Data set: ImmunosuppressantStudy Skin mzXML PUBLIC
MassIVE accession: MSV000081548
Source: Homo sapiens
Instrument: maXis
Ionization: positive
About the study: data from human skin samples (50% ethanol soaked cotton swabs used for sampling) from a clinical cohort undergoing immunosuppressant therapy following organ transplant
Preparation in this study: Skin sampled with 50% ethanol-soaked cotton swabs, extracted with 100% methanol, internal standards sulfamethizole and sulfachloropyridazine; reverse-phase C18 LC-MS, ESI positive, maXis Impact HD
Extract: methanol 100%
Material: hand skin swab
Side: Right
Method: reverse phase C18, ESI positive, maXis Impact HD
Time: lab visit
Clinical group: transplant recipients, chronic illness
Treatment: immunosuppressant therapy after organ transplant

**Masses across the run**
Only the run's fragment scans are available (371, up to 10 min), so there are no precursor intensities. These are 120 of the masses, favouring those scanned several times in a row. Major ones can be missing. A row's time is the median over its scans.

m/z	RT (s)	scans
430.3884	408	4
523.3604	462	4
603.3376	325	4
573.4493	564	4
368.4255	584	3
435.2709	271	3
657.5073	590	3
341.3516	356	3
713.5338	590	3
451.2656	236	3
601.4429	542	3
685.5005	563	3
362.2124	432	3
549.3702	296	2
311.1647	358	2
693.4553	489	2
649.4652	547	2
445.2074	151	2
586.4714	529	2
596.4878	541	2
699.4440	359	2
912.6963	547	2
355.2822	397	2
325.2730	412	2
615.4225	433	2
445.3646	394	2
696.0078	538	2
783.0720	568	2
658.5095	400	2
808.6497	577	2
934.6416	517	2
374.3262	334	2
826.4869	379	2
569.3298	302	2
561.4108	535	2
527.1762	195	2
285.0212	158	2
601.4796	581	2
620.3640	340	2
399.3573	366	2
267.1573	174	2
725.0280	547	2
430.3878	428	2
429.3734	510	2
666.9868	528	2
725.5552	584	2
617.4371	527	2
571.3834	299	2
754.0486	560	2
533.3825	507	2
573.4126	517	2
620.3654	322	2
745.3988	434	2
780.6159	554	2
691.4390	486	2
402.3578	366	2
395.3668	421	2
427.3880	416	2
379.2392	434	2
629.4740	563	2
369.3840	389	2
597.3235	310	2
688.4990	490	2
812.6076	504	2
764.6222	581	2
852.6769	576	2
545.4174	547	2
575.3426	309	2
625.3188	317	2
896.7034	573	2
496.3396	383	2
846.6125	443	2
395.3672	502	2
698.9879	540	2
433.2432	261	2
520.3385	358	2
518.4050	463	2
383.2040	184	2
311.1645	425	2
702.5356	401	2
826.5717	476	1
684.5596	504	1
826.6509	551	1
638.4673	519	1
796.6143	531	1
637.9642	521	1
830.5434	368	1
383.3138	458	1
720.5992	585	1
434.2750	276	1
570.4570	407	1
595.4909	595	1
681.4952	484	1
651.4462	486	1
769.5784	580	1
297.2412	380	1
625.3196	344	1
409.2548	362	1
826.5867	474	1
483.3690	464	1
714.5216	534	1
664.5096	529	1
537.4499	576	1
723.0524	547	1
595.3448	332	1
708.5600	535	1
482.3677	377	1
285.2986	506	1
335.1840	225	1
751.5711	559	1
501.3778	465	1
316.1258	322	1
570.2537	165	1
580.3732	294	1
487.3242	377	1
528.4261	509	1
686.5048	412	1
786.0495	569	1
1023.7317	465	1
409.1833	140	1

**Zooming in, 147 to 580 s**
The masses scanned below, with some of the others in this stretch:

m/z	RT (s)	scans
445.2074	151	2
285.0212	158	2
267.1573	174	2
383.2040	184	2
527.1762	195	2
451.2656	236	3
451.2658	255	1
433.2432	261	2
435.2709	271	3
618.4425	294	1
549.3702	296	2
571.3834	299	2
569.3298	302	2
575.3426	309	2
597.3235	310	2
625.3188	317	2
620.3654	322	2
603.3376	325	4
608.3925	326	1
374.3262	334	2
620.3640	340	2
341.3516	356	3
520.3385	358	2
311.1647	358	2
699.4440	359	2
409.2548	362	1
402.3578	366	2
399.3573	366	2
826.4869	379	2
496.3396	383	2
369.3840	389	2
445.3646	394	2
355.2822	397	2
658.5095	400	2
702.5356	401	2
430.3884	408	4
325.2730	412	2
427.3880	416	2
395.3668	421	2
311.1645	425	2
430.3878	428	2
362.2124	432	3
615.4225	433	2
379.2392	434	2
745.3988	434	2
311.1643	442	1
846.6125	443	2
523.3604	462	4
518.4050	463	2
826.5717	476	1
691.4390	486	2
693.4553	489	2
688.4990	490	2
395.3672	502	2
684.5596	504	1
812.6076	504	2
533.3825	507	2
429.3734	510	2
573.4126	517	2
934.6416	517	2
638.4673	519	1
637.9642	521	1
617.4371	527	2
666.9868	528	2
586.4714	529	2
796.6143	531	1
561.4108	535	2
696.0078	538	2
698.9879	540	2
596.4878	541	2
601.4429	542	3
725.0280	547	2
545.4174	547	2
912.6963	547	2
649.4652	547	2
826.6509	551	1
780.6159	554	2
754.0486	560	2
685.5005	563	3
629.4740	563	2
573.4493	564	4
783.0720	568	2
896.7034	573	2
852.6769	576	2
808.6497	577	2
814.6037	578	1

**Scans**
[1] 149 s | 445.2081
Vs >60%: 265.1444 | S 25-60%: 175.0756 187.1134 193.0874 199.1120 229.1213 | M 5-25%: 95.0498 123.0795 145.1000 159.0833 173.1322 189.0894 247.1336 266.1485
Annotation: [M+H]+ of C21H32O10; a weak lead is dihydrophaseic acid 4-O-glucoside, CC(C=CC1(O)C2(C)COC1(C)CC(OC1OC(CO)C(O)C(O)C1O)C2)=CC(=O)O or something close to it. Likely class: Prenol lipids.
Peak assignments:
  265.1444 = C15H21O4+
  247.1336 = C15H19O3+
  229.1213 = C15H17O2+
  199.1120 = C14H15O+
  175.0756 = C11H11O2+
  173.1322 = C13H17+
  123.0795 = C8H11O+
  95.0498 = C6H7O+

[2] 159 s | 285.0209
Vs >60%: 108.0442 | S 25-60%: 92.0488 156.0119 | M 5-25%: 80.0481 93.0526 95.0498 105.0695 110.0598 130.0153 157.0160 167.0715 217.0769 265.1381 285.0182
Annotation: Likely Sulfachloropyridazine, Nc1ccc(S(=O)(=O)Nc2ccc(Cl)nn2)cc1 (C10H9ClN4O2S, [M+H]+). Likely class: Benzene and substituted derivatives.
Candidates for C10H9ClN4O2S [M+H]+, with the chance of each:
  Sulfachloropyridazine, Nc1ccc(S(=O)(=O)Nc2ccc(Cl)nn2)cc1 (0.84)
  Sulfaclozine, Nc1ccc(S(=O)(=O)Nc2cncc(Cl)n2)cc1 (0.05)
  something else (0.11)
Peak assignments:
  285.0182 = precursor
  156.0119 = C6H6NO2S+ from *S(=O)(=O)c1ccc(N)cc1
  110.0598 = C6H8NO+
  108.0442 = C6H6NO+
  105.0695 = C8H9+
  95.0498 = C6H7O+
  92.0488 = C6H6N+ from *c1ccc(N)cc1

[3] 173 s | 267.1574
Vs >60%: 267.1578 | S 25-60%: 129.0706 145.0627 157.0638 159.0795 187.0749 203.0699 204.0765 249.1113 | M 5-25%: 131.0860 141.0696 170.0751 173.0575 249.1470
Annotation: Ion formula probably C15H23O4+. This scan alone may not settle the call. Much of the strong signal is not assigned to this ion.

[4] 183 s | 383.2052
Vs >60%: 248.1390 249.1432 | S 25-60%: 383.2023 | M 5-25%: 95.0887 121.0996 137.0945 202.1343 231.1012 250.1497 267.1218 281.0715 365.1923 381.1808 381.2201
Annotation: Unassigned.

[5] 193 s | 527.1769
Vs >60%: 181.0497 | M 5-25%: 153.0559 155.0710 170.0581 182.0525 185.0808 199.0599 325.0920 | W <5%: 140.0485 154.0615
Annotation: [M+H]+ of C24H30O13; a weak lead is COc1cc(C(=O)OCC2OC(Oc3cc(OC)c(OC)c(OC)c3)C(O)C(O)C2O)cc(OC)c1O or something close to it. Likely class: Tannins.
Candidates for C24H30O13 [M+H]+, with the chance of each:
  COc1cc(C(=O)OCC2OC(Oc3cc(OC)c(OC)c(OC)c3)C(O)C(O)C2O)cc(OC)c1O (0.12)
  COc1cc(OC)c(OC2OC(COC(=O)c3cc(OC)c(O)c(OC)c3)C(O)C(O)C2O)c(OC)c1 (in silico) (0.04)
  something else (0.84)
Peak assignments:
  325.0920 = C15H17O8+
  199.0599 = C9H11O5+
  185.0808 = C9H13O4+
  181.0497 = C9H9O4+
  155.0710 = C8H11O3+

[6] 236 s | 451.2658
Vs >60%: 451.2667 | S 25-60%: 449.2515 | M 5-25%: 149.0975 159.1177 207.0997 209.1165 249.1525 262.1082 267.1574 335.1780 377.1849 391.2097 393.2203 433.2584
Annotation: By mass alone: 159.1177 C12H15+.

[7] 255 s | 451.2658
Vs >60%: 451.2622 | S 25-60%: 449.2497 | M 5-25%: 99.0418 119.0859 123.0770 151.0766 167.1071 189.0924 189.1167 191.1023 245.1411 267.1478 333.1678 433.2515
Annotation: By mass alone: 119.0859 C9H11+.

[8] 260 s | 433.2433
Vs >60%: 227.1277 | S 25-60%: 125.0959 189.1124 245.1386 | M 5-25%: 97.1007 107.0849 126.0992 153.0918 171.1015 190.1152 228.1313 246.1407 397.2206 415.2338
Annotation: Ion formula probably C21H37O9+.
Peak assignments:
  415.2338 = C21H35O8+ loss of H2O
  397.2206 = C21H33O7+ loss of 2 H2O
  245.1386 = C12H21O5+
  227.1277 = C12H19O4+
  189.1124 = C9H17O4+
  171.1015 = C9H15O3+
  153.0918 = C9H13O2+
  125.0959 = C8H13O+
  107.0849 = C8H11+
  97.1007 = C7H13+

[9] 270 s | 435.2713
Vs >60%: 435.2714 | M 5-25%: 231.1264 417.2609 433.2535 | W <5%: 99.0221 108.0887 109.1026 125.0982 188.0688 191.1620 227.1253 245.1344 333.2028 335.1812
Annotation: Precursor loses H2O to 417.2609.

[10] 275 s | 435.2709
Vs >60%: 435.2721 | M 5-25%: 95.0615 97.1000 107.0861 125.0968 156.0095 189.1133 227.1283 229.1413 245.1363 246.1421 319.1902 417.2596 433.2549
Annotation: Formula candidates: C21H35N6O4+, score 0.09. Precursor loses H2O to 417.2596. By mass alone: 125.0968 C8H13O+, 107.0861 C8H11+, 95.0615 C5H7N2+.

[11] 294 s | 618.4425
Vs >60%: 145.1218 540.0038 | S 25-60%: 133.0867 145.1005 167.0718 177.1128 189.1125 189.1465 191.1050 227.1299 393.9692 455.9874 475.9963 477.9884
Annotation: By mass alone: 145.1005 C11H13+, 133.0867 C6H13O3+. Possible markers: 133.0867 (polyethylene glycol unit).

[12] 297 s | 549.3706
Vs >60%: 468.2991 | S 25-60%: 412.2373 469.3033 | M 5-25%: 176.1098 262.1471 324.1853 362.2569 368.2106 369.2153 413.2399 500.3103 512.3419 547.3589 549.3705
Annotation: Unknown.

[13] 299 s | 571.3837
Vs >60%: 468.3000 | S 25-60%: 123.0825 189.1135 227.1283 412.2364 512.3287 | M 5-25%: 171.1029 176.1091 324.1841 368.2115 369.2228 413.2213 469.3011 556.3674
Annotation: Not annotated.

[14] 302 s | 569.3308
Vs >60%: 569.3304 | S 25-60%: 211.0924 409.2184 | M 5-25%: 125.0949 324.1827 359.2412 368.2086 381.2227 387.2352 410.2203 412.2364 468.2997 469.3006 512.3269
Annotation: Ion formula probably C28H50NaO10+. This ion alone may not settle the call.

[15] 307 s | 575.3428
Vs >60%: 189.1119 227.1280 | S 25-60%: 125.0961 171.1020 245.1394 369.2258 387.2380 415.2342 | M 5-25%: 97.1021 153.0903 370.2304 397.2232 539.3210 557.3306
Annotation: Ion formula probably C29H51O11+.
Peak assignments:
  557.3306 = C29H49O10+ loss of H2O
  539.3210 = C29H47O9+ loss of 2 H2O
  415.2342 = C21H35O8+
  397.2232 = C21H33O7+
  387.2380 = C20H35O7+
  369.2258 = C20H33O6+
  245.1394 = C12H21O5+
  227.1280 = C12H19O4+
  189.1119 = C9H17O4+
  171.1020 = C9H15O3+
  153.0903 = C9H13O2+
  125.0961 = C8H13O+
  97.1021 = C7H13+

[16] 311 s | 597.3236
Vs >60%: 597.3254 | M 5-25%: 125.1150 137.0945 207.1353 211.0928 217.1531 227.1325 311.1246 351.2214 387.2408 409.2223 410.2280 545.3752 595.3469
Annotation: The ion is C29H50NaO11+. This scan alone may not settle the call.

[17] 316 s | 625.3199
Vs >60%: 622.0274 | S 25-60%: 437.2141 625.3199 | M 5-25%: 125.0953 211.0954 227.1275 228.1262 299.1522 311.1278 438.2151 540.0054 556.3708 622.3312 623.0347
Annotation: The ion is C30H50NaO12+. Much of the strong signal is not assigned to this ion.

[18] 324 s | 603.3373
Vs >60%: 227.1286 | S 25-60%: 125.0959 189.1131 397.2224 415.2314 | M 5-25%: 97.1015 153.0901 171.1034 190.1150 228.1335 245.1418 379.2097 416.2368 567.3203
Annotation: Ion formula probably C30H51O12+. This scan alone may not settle the call.
Peak assignments:
  567.3203 = C30H47O10+ loss of 2 H2O
  415.2314 = C21H35O8+
  397.2224 = C21H33O7+
  379.2097 = C21H31O6+
  227.1286 = C12H19O4+
  189.1131 = C9H17O4+
  153.0901 = C9H13O2+
  125.0959 = C8H13O+
  97.1015 = C7H13+

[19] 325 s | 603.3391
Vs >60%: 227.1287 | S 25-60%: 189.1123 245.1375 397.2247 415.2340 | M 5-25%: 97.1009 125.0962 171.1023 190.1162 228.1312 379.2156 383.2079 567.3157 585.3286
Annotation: Ion formula probably C30H51O12+.
Peak assignments:
  585.3286 = C30H49O11+ loss of H2O
  567.3157 = C30H47O10+ loss of 2 H2O
  415.2340 = C21H35O8+
  397.2247 = C21H33O7+
  383.2079 = C20H31O7+
  245.1375 = C12H21O5+
  227.1287 = C12H19O4+
  189.1123 = C9H17O4+
  171.1023 = C9H15O3+
  125.0962 = C8H13O+
  97.1009 = C7H13+

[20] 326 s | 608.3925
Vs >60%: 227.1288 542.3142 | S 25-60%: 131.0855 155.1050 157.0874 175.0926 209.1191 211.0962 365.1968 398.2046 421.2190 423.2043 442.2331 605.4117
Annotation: By mass alone: 131.0855 C10H11+.

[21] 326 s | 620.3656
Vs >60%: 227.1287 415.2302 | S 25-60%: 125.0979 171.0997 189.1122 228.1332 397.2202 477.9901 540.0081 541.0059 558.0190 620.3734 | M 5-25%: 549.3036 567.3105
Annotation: The ion is C30H54NO12+. This scan alone may not settle the call.

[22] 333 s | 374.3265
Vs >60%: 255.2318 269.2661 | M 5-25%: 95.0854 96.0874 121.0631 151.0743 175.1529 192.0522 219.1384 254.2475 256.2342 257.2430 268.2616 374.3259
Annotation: [M]+ of C21H44NO4; a weak lead is bis(2-hydroxyethyl)-methyl-(2-tetradecanoyloxyethyl)azanium, CCCCCCCCCCCCCC(=O)OCC[N+](C)(CCO)CCO or something close to it.
Peak assignments:
  374.3259 = precursor
  255.2318 = C16H31O2+
  254.2475 = C16H32NO+
  95.0854 = C7H11+

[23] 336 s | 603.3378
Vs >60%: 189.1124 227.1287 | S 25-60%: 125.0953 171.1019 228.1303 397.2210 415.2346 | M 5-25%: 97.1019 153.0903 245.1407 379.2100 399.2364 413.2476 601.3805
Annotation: Ion formula probably C30H51O12+.
Peak assignments:
  415.2346 = C21H35O8+
  399.2364 = C21H35O7+
  397.2210 = C21H33O7+
  379.2100 = C21H31O6+
  227.1287 = C12H19O4+
  189.1124 = C9H17O4+
  171.1019 = C9H15O3+
  153.0903 = C9H13O2+
  125.0953 = C8H13O+
  97.1019 = C7H13+

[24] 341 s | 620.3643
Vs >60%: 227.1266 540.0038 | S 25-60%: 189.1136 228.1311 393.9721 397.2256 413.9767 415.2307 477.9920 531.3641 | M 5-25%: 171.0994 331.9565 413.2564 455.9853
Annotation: Ion formula probably C30H54NO12+. Much of the strong signal is not assigned to this ion.

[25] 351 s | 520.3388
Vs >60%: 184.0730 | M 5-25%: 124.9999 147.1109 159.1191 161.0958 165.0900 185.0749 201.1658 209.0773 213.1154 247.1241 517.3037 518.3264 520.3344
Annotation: Likely formula C26H50NO7P ([M+H]+, ion C26H51NO7P+). Likely class: Glycerophospholipids.
Peak assignments:
  520.3344 = precursor
  184.0730 = C5H15NO4P+
  161.0958 = C11H13O+
  124.9999 = C2H6O4P+

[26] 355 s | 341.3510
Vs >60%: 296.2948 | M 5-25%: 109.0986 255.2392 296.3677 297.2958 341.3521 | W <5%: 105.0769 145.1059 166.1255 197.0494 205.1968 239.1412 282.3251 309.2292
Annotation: [M+H]+ of C21H44N2O; a weak lead is N-[3-(dimethylamino)propyl]hexadecanamide, CCCCCCCCCCCCCCCC(=O)NCCCN(C)C or something close to it. This scan alone may not settle the call.
Peak assignments:
  341.3521 = precursor
  296.2948 = C19H38NO+ loss of C2H7N

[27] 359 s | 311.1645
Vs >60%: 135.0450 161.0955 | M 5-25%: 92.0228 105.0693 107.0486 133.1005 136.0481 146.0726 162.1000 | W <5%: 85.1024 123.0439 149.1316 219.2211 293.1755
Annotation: C20H22O3, [M+H]+: Avobenzone or an isomer (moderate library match). COc1ccc(C(=O)CC(=O)c2ccc(C(C)(C)C)cc2)cc1. Compound class: Phenylpropanoids and polyketides / Linear 1,3-diarylpropanoids.
Peak assignments:
  161.0955 = C11H13O+
  146.0726 = C10H10O+•
  135.0450 = C8H7O2+
  133.1005 = C10H13+
  123.0439 = C7H7O2+
  107.0486 = C7H7O+
  105.0693 = C8H9+

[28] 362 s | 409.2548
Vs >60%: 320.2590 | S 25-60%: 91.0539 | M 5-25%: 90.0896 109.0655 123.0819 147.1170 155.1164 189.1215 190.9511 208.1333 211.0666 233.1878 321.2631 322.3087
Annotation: By mass alone: 147.1170 C11H15+, 109.0655 C7H9O+, 91.0539 C7H7+. Possible markers: 91.0539 (benzyl or tropylium).

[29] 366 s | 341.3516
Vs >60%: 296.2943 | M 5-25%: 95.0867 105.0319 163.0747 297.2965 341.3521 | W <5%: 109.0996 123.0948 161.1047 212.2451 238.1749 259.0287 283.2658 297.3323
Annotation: Likely formula C21H44N2O ([M+H]+, ion C21H45N2O+). Likely class: Fatty Acyls. This scan alone may not settle the call.
Candidates for C21H44N2O [M+H]+, with the chance of each:
  N-[3-(dimethylamino)propyl]hexadecanamide, CCCCCCCCCCCCCCCC(=O)NCCCN(C)C (0.40)
  N-[2-(dimethylamino)ethyl]heptadecanamide, CCCCCCCCCCCCCCCCC(=O)NCCN(C)C (0.05)
  something else (0.55)
Peak assignments:
  341.3521 = precursor
  296.2943 = C19H38NO+ loss of C2H7N

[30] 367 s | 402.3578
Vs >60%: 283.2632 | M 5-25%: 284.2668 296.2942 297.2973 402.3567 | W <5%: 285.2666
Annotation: [M]+ of C23H48NO4; a weak lead is 2-hexadecanoyloxyethyl-bis(2-hydroxyethyl)-methylazanium, CCCCCCCCCCCCCCCC(=O)OCC[N+](C)(CCO)CCO or something close to it.
Peak assignments:
  402.3567 = precursor
  296.2942 = C19H38NO+
  283.2632 = C18H35O2+

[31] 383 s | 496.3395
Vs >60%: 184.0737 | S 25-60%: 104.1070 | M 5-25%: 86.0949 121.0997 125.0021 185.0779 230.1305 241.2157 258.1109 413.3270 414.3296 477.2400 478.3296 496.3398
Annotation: Fragments are those of a lysophosphatidylcholine. Mass fits LPC 16:0, C24H50NO7P, as [M+H]+.
Peak assignments:
  496.3398 = precursor
  478.3296 = C24H49NO6P+ loss of H2O
  258.1109 = C8H21NO6P+
  241.2157 = C15H29O2+
  184.0737 = C5H15NO4P+
  104.1070 = C5H14NO+

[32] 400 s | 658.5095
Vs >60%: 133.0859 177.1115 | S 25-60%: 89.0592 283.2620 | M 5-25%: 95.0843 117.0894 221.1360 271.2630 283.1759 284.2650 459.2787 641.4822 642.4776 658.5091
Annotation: The ion is C33H72NO11+. Likely class: Organooxygen compounds.
Peak assignments:
  658.5091 = precursor
  642.4776 = C32H68NO11+ loss of CH4
  641.4822 = C33H69O11+ loss of NH3
  459.2787 = C20H43O11+
  283.2620 = C18H35O2+
  283.1759 = C12H27O7+
  271.2630 = C17H35O2+
  177.1115 = C8H17O4+
  133.0859 = C6H13O3+
  89.0592 = C4H9O2+

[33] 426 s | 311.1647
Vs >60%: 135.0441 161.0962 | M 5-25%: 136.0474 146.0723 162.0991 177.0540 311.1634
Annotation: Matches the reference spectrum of Avobenzone. Formula C20H22O3, ion [M+H]+, structure COc1ccc(C(=O)CC(=O)c2ccc(C(C)(C)C)cc2)cc1. Compound class: Phenylpropanoids and polyketides / Linear 1,3-diarylpropanoids.
Peak assignments:
  311.1634 = precursor
  177.0540 = C10H9O3+ from *C(=O)CC(=O)c1ccc(OC)cc1
  161.0962 = C11H13O+ from *C(=O)c1ccc(C(C)(C)C)cc1
  135.0441 = C8H7O2+ methylenedioxybenzyl or methoxybenzoyl

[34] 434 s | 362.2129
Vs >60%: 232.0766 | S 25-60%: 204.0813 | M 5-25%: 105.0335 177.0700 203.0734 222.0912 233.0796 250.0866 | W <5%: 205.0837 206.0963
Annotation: Octocrylene, C24H27NO2, [M+H]+, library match (level 2). SMILES CCCCC(CC)COC(=O)C(C#N)=C(c1ccccc1)c1ccccc1. Class: Benzenoids / Benzene and substituted derivatives.
Peak assignments:
  250.0866 = C16H12NO2+ from *OC(=O)C(C#N)=C(c1ccccc1)c1ccccc1
  232.0766 = C16H10NO+ from *C(=O)C(C#N)=C(c1ccccc1)c1ccccc1
  206.0963 = C15H12N+ from *C(C#N)=C(c1ccccc1)c1ccccc1
  204.0813 = C15H10N+ from *C(C#N)=C(c1ccccc1)c1ccccc1
  177.0700 = C14H9+
  105.0335 = C7H5O+

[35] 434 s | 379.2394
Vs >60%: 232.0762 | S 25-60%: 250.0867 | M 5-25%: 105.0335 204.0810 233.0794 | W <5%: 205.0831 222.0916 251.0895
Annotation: Appears at about the same time as scan 34, and the two masses fit one molecule, C24H27NO2, as [M+H]+ there and [M+NH4]+ here. [M+NH4]+ of C24H27NO2. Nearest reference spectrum Octocrylene, CCCCC(CC)COC(=O)C(C#N)=C(c1ccccc1)c1ccccc1; the fit is partial, so an isomer is as likely. Compound class: Benzenoids > Benzene and substituted derivatives.
Peak assignments:
  250.0867 = C16H12NO2+
  222.0916 = C15H12NO+
  204.0810 = C15H10N+
  105.0335 = C7H5O+

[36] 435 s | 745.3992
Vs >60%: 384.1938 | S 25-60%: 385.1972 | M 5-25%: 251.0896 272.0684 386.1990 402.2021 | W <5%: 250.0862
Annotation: Appears at about the same time as scan 34, and the two masses fit one molecule, C24H27NO2, as [M+H]+ there and [2M+Na]+ here. That would make the ion C48H54N2NaO4+.
Peak assignments:
  402.2021 = C24H29NNaO3+
  272.0684 = C16H11NNaO2+
  250.0862 = C16H12NO2+

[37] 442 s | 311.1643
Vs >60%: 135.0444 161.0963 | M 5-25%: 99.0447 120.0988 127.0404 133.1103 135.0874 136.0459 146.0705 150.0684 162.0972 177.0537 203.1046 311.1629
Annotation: C20H22O3, seen as [M+H]+; assigned to Avobenzone, COc1ccc(C(=O)CC(=O)c2ccc(C(C)(C)C)cc2)cc1. Likely class: Linear 1,3-diarylpropanoids.
Candidates for C20H22O3 [M+H]+, with the chance of each:
  Avobenzone, COc1ccc(C(=O)CC(=O)c2ccc(C(C)(C)C)cc2)cc1 (0.92)
  something else (0.08)
Peak assignments:
  311.1629 = precursor
  177.0537 = C10H9O3+ from *C(=O)CC(=O)c1ccc(OC)cc1
  161.0963 = C11H13O+ from *C(=O)c1ccc(C(C)(C)C)cc1
  135.0444 = C8H7O2+ methylenedioxybenzyl or methoxybenzoyl
  99.0447 = C5H7O2+

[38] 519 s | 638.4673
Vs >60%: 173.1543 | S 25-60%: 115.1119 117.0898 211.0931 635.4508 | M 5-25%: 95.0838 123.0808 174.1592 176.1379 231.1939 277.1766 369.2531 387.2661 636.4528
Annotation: By mass alone: 173.1543 C10H21O2+, 123.0808 C8H11O+.

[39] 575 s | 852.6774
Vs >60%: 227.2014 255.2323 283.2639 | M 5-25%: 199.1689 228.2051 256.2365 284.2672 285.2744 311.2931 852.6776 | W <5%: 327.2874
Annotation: Likely formula C46H90O12 ([M+NH4]+, ion C46H94NO12+). Likely class: Glycerolipids.
Candidates for C46H90O12 [M+NH4]+, with the chance of each:
  CCCCCCCCCCCCCCCC(=O)OCCOCCOCCOCCOCCOCCOCCOCCOCCOC(=O)CCCCCCCCCCC (0.48)
  CCCCCCCCCCCCCC(=O)OCCOCCOCCOCCOCCOCCOCCOCCOCCOC(=O)CCCCCCCCCCCCC (in silico) (0.06)
  something else (0.46)
Peak assignments:
  852.6776 = precursor
  327.2874 = C20H39O3+
  311.2931 = C20H39O2+
  283.2639 = C18H35O2+
  255.2323 = C16H31O2+
  227.2014 = C14H27O2+
  199.1689 = C12H23O2+

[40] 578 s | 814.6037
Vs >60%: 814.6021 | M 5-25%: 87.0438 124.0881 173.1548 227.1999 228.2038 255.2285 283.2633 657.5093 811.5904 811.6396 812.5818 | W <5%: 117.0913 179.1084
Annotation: By mass alone: 117.0913 C6H13O2+, 87.0438 C4H7O2+.

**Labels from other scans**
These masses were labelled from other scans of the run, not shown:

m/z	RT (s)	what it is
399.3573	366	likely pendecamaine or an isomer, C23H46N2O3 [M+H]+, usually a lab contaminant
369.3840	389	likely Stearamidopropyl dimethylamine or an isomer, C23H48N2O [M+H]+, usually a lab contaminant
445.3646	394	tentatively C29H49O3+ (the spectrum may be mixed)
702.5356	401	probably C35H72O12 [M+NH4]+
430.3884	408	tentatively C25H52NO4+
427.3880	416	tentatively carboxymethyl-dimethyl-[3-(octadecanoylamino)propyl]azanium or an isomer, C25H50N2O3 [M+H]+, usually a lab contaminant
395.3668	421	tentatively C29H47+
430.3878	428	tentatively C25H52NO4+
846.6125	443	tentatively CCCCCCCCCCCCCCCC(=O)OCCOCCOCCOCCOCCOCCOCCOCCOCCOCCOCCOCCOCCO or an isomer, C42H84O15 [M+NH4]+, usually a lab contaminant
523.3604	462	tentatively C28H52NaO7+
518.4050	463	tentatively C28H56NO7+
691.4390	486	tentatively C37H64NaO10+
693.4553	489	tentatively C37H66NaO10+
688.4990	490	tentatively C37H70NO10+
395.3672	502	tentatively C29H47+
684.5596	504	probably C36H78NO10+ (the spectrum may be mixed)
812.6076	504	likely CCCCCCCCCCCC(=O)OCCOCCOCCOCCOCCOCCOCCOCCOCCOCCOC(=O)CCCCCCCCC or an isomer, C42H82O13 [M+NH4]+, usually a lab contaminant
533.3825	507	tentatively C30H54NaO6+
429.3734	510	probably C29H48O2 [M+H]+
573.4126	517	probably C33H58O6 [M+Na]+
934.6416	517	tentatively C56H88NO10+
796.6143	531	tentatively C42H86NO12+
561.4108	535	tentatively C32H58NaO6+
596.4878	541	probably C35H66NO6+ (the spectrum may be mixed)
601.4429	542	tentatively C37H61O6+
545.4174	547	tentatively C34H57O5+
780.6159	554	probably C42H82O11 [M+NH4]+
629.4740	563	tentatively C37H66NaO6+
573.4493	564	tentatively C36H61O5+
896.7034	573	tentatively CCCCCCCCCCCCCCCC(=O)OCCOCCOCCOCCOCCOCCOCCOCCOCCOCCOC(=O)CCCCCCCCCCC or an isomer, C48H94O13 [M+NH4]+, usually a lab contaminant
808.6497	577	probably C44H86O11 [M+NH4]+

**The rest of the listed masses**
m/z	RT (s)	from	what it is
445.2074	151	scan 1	tentatively dihydrophaseic acid 4-O-glucoside or an isomer, C21H32O10 [M+H]+
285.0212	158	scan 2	likely Sulfachloropyridazine, C10H9ClN4O2S [M+H]+, often an added standard
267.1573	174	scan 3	tentatively C15H23O4+ (the spectrum may be mixed)
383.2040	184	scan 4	not assigned
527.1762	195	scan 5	tentatively COc1cc(C(=O)OCC2OC(Oc3cc(OC)c(OC)c(OC)c3)C(O)C(O)C2O)cc(OC)c1O or an isomer, C24H30O13 [M+H]+
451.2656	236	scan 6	not assigned
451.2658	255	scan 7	not assigned
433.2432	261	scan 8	tentatively C21H37O9+
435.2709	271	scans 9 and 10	not assigned
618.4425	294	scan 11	not assigned
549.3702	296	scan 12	not assigned
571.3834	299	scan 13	not assigned
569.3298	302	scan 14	tentatively C28H50NaO10+
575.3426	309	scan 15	tentatively C29H51O11+
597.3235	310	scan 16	probably C29H50NaO11+
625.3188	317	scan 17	probably C30H50NaO12+ (the spectrum may be mixed)
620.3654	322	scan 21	probably C30H54NO12+
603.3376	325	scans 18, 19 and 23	tentatively C30H51O12+
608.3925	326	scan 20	not assigned
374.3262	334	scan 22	tentatively bis(2-hydroxyethyl)-methyl-(2-tetradecanoyloxyethyl)azanium or an isomer, C21H44NO4 [M]+, usually a lab contaminant
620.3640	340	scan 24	tentatively C30H54NO12+ (the spectrum may be mixed)
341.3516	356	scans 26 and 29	tentatively N-[3-(dimethylamino)propyl]hexadecanamide or an isomer, C21H44N2O [M+H]+, usually a lab contaminant
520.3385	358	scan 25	probably C26H50NO7P [M+H]+
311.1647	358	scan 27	tentatively Avobenzone or an isomer, C20H22O3 [M+H]+
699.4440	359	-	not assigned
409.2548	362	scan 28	not assigned
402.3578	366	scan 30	tentatively 2-hexadecanoyloxyethyl-bis(2-hydroxyethyl)-methylazanium or an isomer, C23H48NO4 [M]+, usually a lab contaminant
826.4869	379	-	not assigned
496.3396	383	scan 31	LPC 16:0, C24H50NO7P [M+H]+
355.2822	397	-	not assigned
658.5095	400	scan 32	C33H72NO11+
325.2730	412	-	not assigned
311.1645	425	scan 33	putatively Avobenzone, C20H22O3 [M+H]+
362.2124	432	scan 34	putatively Octocrylene, C24H27NO2 [M+H]+, usually a lab contaminant
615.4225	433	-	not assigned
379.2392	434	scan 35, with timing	probably [M+NH4]+ of the molecule that gives 362.2124 (putatively Octocrylene), usually a lab contaminant
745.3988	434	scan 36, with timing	probably [2M+Na]+ of the molecule that gives 362.2124 (putatively Octocrylene), usually a lab contaminant
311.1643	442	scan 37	Avobenzone, C20H22O3 [M+H]+
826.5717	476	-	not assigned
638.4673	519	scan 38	not assigned
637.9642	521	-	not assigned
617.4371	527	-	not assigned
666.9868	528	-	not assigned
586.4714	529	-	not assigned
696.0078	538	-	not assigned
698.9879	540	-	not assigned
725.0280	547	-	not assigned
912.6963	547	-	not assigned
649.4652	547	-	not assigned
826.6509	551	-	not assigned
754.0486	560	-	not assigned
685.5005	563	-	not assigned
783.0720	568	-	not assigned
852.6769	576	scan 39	probably C46H90O12 [M+NH4]+
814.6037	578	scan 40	not assigned

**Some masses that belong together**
- At 432 s, 3 masses probably come from one molecule, putatively Octocrylene (C24H27NO2), usually a lab contaminant: 362.2124 [M+H]+, 379.2392 [M+NH4]+ and 745.3988 [2M+Na]+.